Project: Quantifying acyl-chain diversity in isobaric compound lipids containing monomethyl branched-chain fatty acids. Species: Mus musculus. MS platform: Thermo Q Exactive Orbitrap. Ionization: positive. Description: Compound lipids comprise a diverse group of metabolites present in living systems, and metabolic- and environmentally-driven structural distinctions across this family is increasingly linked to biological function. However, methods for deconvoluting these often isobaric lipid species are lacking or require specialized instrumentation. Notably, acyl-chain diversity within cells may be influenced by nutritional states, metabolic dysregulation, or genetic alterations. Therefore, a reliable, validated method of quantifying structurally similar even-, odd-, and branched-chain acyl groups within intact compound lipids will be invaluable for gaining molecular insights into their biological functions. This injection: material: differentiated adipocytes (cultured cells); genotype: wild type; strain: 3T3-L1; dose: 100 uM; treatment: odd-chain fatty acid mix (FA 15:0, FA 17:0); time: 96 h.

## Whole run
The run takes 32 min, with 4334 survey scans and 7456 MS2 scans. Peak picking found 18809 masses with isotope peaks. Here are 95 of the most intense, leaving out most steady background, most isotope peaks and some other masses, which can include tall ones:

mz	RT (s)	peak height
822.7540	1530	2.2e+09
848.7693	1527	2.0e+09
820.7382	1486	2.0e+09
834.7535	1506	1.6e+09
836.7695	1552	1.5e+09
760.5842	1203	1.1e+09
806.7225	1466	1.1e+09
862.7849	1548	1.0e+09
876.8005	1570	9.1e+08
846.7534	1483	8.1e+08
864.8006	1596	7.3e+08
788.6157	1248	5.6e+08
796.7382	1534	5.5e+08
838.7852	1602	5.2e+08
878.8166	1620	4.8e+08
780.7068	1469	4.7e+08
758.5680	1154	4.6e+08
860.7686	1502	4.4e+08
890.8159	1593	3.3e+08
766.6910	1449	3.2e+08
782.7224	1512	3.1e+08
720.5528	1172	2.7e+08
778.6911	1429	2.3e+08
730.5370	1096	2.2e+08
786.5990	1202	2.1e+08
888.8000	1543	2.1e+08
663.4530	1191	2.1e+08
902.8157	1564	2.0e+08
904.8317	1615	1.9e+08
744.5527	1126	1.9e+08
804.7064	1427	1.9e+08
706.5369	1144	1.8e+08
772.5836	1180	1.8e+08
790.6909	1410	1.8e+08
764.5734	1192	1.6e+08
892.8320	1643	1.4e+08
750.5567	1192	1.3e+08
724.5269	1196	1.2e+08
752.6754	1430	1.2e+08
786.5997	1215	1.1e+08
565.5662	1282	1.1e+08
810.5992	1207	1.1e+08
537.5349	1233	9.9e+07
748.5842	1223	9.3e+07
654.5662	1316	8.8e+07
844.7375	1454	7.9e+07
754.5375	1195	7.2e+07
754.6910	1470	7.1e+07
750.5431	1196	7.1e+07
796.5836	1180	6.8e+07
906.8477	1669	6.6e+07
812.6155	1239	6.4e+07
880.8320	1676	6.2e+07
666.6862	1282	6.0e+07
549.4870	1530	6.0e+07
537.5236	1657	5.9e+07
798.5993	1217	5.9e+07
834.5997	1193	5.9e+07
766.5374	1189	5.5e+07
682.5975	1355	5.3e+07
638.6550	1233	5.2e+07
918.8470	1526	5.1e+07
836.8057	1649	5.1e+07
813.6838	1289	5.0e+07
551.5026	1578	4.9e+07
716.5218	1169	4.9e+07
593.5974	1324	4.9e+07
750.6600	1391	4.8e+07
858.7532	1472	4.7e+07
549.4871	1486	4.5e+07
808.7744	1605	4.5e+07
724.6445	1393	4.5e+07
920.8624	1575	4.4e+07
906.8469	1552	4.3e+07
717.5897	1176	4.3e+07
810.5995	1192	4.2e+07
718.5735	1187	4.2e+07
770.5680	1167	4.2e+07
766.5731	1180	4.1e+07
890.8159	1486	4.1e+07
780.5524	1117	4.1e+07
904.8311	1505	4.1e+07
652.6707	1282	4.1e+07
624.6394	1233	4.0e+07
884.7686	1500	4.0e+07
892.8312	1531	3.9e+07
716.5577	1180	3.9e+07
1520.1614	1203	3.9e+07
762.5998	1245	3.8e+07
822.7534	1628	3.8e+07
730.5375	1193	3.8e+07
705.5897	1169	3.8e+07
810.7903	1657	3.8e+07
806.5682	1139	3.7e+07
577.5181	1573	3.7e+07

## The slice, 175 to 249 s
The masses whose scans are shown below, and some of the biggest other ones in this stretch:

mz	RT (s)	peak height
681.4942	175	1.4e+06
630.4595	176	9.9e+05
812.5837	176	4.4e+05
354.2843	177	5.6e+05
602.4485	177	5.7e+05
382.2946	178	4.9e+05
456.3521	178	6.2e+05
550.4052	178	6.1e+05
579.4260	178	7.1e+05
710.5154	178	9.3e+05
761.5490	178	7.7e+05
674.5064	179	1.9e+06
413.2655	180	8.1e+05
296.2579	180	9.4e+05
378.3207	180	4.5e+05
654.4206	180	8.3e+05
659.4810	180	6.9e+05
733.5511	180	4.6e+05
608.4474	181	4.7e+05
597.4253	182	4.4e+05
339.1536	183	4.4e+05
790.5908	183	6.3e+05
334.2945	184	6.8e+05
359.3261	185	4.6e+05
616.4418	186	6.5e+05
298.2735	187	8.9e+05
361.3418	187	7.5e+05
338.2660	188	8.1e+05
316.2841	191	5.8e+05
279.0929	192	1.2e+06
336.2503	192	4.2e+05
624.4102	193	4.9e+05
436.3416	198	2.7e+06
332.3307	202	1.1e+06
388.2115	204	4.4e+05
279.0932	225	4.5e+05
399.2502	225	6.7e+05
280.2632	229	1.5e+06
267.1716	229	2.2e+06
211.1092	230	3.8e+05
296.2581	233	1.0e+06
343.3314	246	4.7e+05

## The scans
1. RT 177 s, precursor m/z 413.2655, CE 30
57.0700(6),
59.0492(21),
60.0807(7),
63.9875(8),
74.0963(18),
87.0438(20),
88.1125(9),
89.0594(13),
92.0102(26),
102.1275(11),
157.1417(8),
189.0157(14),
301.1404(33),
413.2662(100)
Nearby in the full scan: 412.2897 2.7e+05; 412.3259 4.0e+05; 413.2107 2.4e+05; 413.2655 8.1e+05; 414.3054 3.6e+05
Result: [M+Na]+ of C24H38O4; a weak lead is Diisooctyl phthalate, CC(C)CCCCCOC(=O)c1ccccc1C(=O)OCCCCCC(C)C or something close to it. This scan alone may not settle the call.
Peak formulas, by exact mass: 57.0700 = C4H9+ | 59.0492 = C3H7O+ | 87.0438 = C4H7O2+ | 189.0157 = C8H6NaO4+ | 301.1404 = C16H22NaO4+ | 413.2662 = precursor

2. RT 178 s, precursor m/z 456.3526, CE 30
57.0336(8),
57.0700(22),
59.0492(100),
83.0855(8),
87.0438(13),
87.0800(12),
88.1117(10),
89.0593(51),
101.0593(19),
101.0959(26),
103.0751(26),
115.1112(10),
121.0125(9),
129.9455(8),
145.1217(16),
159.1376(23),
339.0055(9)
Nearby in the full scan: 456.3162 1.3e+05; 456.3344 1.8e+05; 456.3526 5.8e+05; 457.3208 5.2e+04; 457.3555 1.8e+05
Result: Likely formula C22H46O8 ([M+NH4]+, ion C22H50NO8+).
Peak formulas, by exact mass: 57.0336 = C3H5O+ | 57.0700 = C4H9+ | 59.0492 = C3H7O+ | 83.0855 = C6H11+ | 87.0438 = C4H7O2+ | 87.0800 = C5H11O+ | 89.0593 = C4H9O2+ | 101.0593 = C5H9O2+ | 101.0959 = C6H13O+ | 103.0751 = C5H11O2+ | 115.1112 = C7H15O+ | 121.0125 = C3H5O5+ | 145.1217 = C8H17O2+ | 159.1376 = C9H19O2+

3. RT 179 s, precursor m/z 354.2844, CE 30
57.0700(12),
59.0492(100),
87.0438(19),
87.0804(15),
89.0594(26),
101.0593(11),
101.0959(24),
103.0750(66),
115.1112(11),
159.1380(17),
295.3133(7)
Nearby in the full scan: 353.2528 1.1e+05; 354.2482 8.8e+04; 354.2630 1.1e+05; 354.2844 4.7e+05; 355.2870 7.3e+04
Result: Likely formula C17H36O6 ([M+NH4]+, ion C17H40NO6+).
Peak formulas, by exact mass: 57.0700 = C4H9+ | 59.0492 = C3H7O+ | 87.0438 = C4H7O2+ | 87.0804 = C5H11O+ | 89.0594 = C4H9O2+ | 101.0593 = C5H9O2+ | 101.0959 = C6H13O+ | 103.0750 = C5H11O2+ | 115.1112 = C7H15O+ | 159.1380 = C9H19O2+
Possible structures for C17H36O6 [M+NH4]+ (probability): CCCCOCCOCCOCOCCOCCOCCCC: 0.42 | something else: 0.58

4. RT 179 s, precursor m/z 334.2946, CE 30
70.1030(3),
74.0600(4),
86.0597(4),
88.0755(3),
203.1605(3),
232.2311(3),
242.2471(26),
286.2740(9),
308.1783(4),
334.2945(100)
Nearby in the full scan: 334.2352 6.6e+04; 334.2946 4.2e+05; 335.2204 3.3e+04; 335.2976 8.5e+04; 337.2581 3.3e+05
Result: Likely formula C18H39NO4 ([M+H]+, ion C18H40NO4+).
Peak formulas, by exact mass: 74.0600 = C3H8NO+ | 86.0597 = C4H8NO+ | 88.0755 = C4H10NO+ | 242.2471 = C15H32NO+ loss of C3H8O3 | 286.2740 = C17H36NO2+ loss of CH4O2 | 334.2945 = precursor
Possible structures for C18H39NO4 [M+H]+ (probability): CCCCCCCCCCCC[N+]([O-])(CCO)CCOCCO (in silico): 0.12 | 3-[2,3-dihydroxypropyl(dodecyl)amino]propane-1,2-diol, CCCCCCCCCCCCN(CC(O)CO)CC(O)CO: 0.11 | something else: 0.77

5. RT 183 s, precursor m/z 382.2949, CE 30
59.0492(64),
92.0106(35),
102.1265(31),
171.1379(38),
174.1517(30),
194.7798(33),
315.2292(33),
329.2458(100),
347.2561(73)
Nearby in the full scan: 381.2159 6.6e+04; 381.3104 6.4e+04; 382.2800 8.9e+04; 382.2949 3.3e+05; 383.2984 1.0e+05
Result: Ion formula probably C22H40NO4+.
Peak formulas, by exact mass: 59.0492 = C3H7O+ | 171.1379 = C10H19O2+ | 329.2458 = C22H33O2+ loss of 2 H2O + NH3 | 347.2561 = C22H35O3+ loss of H2O + NH3

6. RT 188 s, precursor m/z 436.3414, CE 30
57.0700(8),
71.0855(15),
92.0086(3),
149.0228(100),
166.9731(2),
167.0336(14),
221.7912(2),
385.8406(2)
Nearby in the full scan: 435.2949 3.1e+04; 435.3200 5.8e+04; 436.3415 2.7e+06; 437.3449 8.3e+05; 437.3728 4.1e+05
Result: Likely formula C26H42O4 ([M+NH4]+, ion C26H46NO4+).
Peak formulas, by exact mass: 57.0700 = C4H9+ | 71.0855 = C5H11+ | 149.0228 = C8H5O3+ | 167.0336 = C8H7O4+
Possible structures for C26H42O4 [M+NH4]+ (probability): Dinonyl phthalate, CCCCCCCCCOC(=O)c1ccccc1C(=O)OCCCCCCCCC: 0.11 | Octyl decyl phthalate, CCCCCCCCCCOC(=O)c1ccccc1C(=O)OCCCCCCCC: 0.05 | 1-O-heptyl 2-O-undecyl benzene-1,2-dicarboxylate, CCCCCCCCCCCOC(=O)c1ccccc1C(=O)OCCCCCCC: 0.04 | bis(2-ethylheptyl) benzene-1,2-dicarboxylate, CCCCCC(CC)COC(=O)c1ccccc1C(=O)OCC(CC)CCCCC: 0.03 | something else: 0.77

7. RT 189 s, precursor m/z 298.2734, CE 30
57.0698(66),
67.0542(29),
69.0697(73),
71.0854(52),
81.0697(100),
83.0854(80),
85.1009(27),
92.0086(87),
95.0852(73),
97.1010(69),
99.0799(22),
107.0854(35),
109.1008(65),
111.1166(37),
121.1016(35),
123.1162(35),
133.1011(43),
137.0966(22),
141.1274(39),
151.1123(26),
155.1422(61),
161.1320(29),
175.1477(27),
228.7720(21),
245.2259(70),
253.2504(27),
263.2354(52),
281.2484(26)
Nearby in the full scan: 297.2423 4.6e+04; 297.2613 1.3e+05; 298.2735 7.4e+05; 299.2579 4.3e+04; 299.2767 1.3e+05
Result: Composition C18H36NO2+; not identified further.
Peak formulas, by exact mass: 57.0698 = C4H9+ | 67.0542 = C5H7+ | 69.0697 = C5H9+ | 71.0854 = C5H11+ | 81.0697 = C6H9+ | 83.0854 = C6H11+ | 85.1009 = C6H13+ | 95.0852 = C7H11+ | 97.1010 = C7H13+ | 99.0799 = C6H11O+ | 107.0854 = C8H11+ | 109.1008 = C8H13+ | 111.1166 = C8H15+ | 121.1016 = C9H13+ | 123.1162 = C9H15+ | 133.1011 = C10H13+ | 137.0966 = C9H13O+ | 141.1274 = C9H17O+ | 151.1123 = C10H15O+ | 155.1422 = C10H19O+ | 161.1320 = C12H17+ | 245.2259 = C18H29+ loss of 2 H2O + NH3 | 263.2354 = C18H31O+ loss of H2O + NH3

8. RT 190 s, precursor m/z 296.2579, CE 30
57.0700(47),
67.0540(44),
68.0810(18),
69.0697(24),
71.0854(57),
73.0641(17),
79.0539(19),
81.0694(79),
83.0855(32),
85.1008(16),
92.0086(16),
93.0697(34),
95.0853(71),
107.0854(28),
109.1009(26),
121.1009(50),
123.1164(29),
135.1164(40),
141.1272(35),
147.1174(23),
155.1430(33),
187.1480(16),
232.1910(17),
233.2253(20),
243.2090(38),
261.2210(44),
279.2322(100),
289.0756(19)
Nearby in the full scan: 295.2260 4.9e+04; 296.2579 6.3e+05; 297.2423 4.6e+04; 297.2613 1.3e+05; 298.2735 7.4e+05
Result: Composition C18H34NO2+; not identified further.
Peak formulas, by exact mass: 57.0700 = C4H9+ | 67.0540 = C5H7+ | 69.0697 = C5H9+ | 71.0854 = C5H11+ | 73.0641 = C4H9O+ | 79.0539 = C6H7+ | 81.0694 = C6H9+ | 83.0855 = C6H11+ | 85.1008 = C6H13+ | 93.0697 = C7H9+ | 95.0853 = C7H11+ | 107.0854 = C8H11+ | 109.1009 = C8H13+ | 121.1009 = C9H13+ | 123.1164 = C9H15+ | 135.1164 = C10H15+ | 141.1272 = C9H17O+ | 147.1174 = C11H15+ | 155.1430 = C10H19O+ | 233.2253 = C17H29+ loss of CH5NO2 | 261.2210 = C18H29O+ loss of H2O + NH3

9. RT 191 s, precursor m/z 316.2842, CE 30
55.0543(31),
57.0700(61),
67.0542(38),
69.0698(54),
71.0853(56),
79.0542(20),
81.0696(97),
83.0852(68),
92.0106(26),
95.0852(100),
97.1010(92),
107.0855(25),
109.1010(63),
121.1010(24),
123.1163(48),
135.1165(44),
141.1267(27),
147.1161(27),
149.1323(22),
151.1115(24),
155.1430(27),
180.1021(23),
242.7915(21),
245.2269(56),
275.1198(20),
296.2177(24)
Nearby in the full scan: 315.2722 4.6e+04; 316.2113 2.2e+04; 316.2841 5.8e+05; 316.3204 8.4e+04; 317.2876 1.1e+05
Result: Likely formula C18H34O3 ([M+NH4]+, ion C18H38NO3+).
Peak formulas, by exact mass: 55.0543 = C4H7+ | 57.0700 = C4H9+ | 67.0542 = C5H7+ | 69.0698 = C5H9+ | 71.0853 = C5H11+ | 79.0542 = C6H7+ | 81.0696 = C6H9+ | 83.0852 = C6H11+ | 95.0852 = C7H11+ | 97.1010 = C7H13+ | 107.0855 = C8H11+ | 109.1010 = C8H13+ | 121.1010 = C9H13+ | 123.1163 = C9H15+ | 135.1165 = C10H15+ | 141.1267 = C9H17O+ | 147.1161 = C11H15+ | 149.1323 = C11H17+ | 151.1115 = C10H15O+ | 155.1430 = C10H19O+

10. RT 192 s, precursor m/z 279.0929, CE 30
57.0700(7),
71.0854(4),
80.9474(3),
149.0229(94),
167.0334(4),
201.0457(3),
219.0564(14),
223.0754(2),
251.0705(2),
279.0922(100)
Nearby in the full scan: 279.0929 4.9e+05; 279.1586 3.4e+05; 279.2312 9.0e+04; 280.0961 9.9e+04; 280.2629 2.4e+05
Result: Ion formula probably C18H16OP+. The call may need more than this one scan. Some main peaks are unassigned, so the spectrum may be mixed. The spectrum may be mixed.

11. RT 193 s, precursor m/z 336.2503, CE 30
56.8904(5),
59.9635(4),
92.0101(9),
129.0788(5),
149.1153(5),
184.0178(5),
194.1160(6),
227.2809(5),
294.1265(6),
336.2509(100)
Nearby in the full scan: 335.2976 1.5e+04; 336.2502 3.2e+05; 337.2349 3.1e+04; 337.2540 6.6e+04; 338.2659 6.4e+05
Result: [M+Na]+ of C18H35NO3; a weak lead is N-palmitoylglycine, CCCCCCCCCCCCCCCC(=O)NCC(=O)O or something close to it.

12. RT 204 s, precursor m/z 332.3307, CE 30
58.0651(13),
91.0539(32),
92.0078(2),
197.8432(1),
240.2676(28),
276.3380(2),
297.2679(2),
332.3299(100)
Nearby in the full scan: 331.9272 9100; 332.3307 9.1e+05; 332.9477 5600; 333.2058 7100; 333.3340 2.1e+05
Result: Composition C23H42N+; not identified further. Class: Benzene and substituted derivatives.
Peak formulas, by exact mass: 58.0651 = C3H8N+ | 91.0539 = C7H7+ | 240.2676 = C16H34N+ loss of C7H8 | 332.3299 = precursor

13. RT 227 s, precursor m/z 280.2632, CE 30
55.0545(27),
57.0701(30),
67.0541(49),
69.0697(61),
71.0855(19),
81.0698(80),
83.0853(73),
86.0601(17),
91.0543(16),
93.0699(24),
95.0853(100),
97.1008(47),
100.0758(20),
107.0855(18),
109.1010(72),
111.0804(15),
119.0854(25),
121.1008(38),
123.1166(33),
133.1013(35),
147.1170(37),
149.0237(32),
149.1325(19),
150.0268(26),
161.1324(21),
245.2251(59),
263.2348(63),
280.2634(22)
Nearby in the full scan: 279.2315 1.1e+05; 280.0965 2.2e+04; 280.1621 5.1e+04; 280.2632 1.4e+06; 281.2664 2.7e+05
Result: Composition C18H34NO+; not identified further. Class: Fatty Acyls.
Peak formulas, by exact mass: 55.0545 = C4H7+ | 57.0701 = C4H9+ | 67.0541 = C5H7+ | 69.0697 = C5H9+ | 71.0855 = C5H11+ | 81.0698 = C6H9+ | 83.0853 = C6H11+ | 86.0601 = C4H8NO+ | 91.0543 = C7H7+ | 93.0699 = C7H9+ | 95.0853 = C7H11+ | 97.1008 = C7H13+ | 100.0758 = C5H10NO+ | 107.0855 = C8H11+ | 109.1010 = C8H13+ | 111.0804 = C7H11O+ | 119.0854 = C9H11+ | 121.1008 = C9H13+ | 123.1166 = C9H15+ | 133.1013 = C10H13+ | 147.1170 = C11H15+ | 149.1325 = C11H17+ | 245.2251 = C18H29+ loss of H2O + NH3 | 280.2634 = precursor

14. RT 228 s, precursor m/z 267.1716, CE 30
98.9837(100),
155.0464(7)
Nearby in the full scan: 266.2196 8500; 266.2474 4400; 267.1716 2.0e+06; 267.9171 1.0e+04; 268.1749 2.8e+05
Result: [M+H]+ of C12H27O4P: Tributyl phosphate, CCCCOP(=O)(OCCCC)OCCCC.
Peak formulas, by exact mass: 98.9837 = H4O4P+ | 155.0464 = C4H12O4P+
Possible structures for C12H27O4P [M+H]+ (probability): Tributyl phosphate, CCCCOP(=O)(OCCCC)OCCCC: 0.91 | something else: 0.09

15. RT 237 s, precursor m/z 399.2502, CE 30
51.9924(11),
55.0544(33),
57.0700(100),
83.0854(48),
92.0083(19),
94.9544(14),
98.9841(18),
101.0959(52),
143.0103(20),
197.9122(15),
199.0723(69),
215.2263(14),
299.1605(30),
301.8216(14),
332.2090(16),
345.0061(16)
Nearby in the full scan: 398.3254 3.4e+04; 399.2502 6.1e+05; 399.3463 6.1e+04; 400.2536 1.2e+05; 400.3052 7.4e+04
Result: [M+H]+ of C18H39O7P: Tri(butoxyethyl)phosphate, CCCCOCCOP(=O)(OCCOCCCC)OCCOCCCC.
Peak formulas, by exact mass: 55.0544 = C4H7+ | 57.0700 = C4H9+ from *CCCC | 83.0854 = C6H11+ | 98.9841 = H4O4P+ | 101.0959 = C6H13O+ from *CCOCCCC | 143.0103 = C2H8O5P+ | 199.0723 = C6H16O5P+ | 299.1605 = C12H28O6P+ from *OP(=O)(OCCOCCCC)OCCOCCCC
Possible structures for C18H39O7P [M+H]+ (probability): Tri(butoxyethyl)phosphate, CCCCOCCOP(=O)(OCCOCCCC)OCCOCCCC: 0.94 | something else: 0.06

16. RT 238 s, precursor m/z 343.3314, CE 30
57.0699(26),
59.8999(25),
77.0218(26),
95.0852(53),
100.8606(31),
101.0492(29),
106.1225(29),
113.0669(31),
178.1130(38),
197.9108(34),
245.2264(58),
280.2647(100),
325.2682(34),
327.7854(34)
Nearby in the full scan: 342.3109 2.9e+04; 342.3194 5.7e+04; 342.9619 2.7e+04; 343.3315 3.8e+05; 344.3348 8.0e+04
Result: Ion formula probably C20H43N2O2+. This scan alone may not settle the call. Some main peaks are unassigned, so the spectrum may be mixed.

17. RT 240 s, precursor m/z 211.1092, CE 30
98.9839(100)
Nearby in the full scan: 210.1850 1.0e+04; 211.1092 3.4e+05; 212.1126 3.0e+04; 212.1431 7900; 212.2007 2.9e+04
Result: Likely formula C8H19O4P ([M+H]+, ion C8H20O4P+).
Peak formulas, by exact mass: 98.9839 = H4O4P+
Possible structures for C8H19O4P [M+H]+ (probability): Di-n-butyl phosphate, CCCCOP(=O)(O)OCCCC: 0.17 | bis(2-methylpropyl) hydrogen phosphate, CC(C)COP(=O)(O)OCC(C)C: 0.03 | something else: 0.80

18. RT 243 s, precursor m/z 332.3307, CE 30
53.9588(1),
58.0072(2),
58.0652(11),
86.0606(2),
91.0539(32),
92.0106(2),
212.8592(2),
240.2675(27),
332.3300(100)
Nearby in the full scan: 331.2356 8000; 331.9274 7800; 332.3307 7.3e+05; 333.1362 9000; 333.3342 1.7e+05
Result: Composition C23H42N+; not identified further.
Peak formulas, by exact mass: 58.0652 = C3H8N+ | 91.0539 = C7H7+ | 240.2675 = C16H34N+ loss of C7H8 | 332.3300 = precursor

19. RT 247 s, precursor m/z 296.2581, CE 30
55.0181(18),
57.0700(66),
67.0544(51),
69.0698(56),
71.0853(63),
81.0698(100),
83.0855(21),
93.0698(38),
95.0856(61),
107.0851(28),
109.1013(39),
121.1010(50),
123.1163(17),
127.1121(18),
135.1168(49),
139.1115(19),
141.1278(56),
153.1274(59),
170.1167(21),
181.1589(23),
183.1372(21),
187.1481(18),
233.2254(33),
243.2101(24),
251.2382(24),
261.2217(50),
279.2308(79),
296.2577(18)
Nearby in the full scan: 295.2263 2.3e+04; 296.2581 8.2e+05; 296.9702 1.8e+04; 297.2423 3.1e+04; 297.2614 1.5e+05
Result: Composition C18H34NO2+; not identified further.
Peak formulas, by exact mass: 55.0181 = C3H3O+ | 57.0700 = C4H9+ | 67.0544 = C5H7+ | 69.0698 = C5H9+ | 71.0853 = C5H11+ | 81.0698 = C6H9+ | 83.0855 = C6H11+ | 93.0698 = C7H9+ | 95.0856 = C7H11+ | 107.0851 = C8H11+ | 109.1013 = C8H13+ | 121.1010 = C9H13+ | 123.1163 = C9H15+ | 127.1121 = C8H15O+ | 135.1168 = C10H15+ | 139.1115 = C9H15O+ | 141.1278 = C9H17O+ | 153.1274 = C10H17O+ | 170.1167 = C9H16NO2+ | 181.1589 = C12H21O+ | 183.1372 = C11H19O2+ | 233.2254 = C17H29+ loss of CH5NO2 | 243.2101 = C18H27+ loss of 2 H2O + NH3 | 279.2308 = C18H31O2+ loss of NH3 | 296.2577 = precursor

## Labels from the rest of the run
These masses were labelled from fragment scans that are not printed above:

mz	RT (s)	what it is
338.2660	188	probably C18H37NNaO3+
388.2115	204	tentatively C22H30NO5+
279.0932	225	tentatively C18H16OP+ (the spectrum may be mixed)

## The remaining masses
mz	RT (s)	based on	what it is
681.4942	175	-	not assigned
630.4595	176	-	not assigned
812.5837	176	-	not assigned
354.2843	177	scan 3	probably C17H36O6 [M+NH4]+
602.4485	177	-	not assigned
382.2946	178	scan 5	tentatively C22H40NO4+
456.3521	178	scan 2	probably C22H46O8 [M+NH4]+
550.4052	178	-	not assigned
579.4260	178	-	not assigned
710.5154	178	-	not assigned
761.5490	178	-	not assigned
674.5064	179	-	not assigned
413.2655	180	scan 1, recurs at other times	tentatively Diisooctyl phthalate or an isomer, C24H38O4 [M+Na]+, usually a lab contaminant (perhaps background, or a peak's tail)
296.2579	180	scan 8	C18H34NO2+
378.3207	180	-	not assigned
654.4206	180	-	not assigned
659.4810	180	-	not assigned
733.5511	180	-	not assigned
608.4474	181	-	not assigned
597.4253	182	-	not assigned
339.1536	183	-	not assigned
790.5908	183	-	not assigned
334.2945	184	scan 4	probably C18H39NO4 [M+H]+
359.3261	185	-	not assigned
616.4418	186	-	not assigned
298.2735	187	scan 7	C18H36NO2+
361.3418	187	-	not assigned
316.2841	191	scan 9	probably C18H34O3 [M+NH4]+
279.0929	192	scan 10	tentatively C18H16OP+ (the spectrum may be mixed)
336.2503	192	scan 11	tentatively N-palmitoylglycine or an isomer, C18H35NO3 [M+Na]+
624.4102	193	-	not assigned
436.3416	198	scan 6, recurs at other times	probably C26H42O4 [M+NH4]+ (perhaps background, or a peak's tail)
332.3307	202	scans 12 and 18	C23H42N+
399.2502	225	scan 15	Tri(butoxyethyl)phosphate, C18H39O7P [M+H]+, usually a lab contaminant
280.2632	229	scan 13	C18H34NO+
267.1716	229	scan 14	Tributyl phosphate, C12H27O4P [M+H]+, usually a lab contaminant
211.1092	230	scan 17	probably C8H19O4P [M+H]+
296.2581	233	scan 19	C18H34NO2+
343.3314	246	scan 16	tentatively C20H43N2O2+ (the spectrum may be mixed)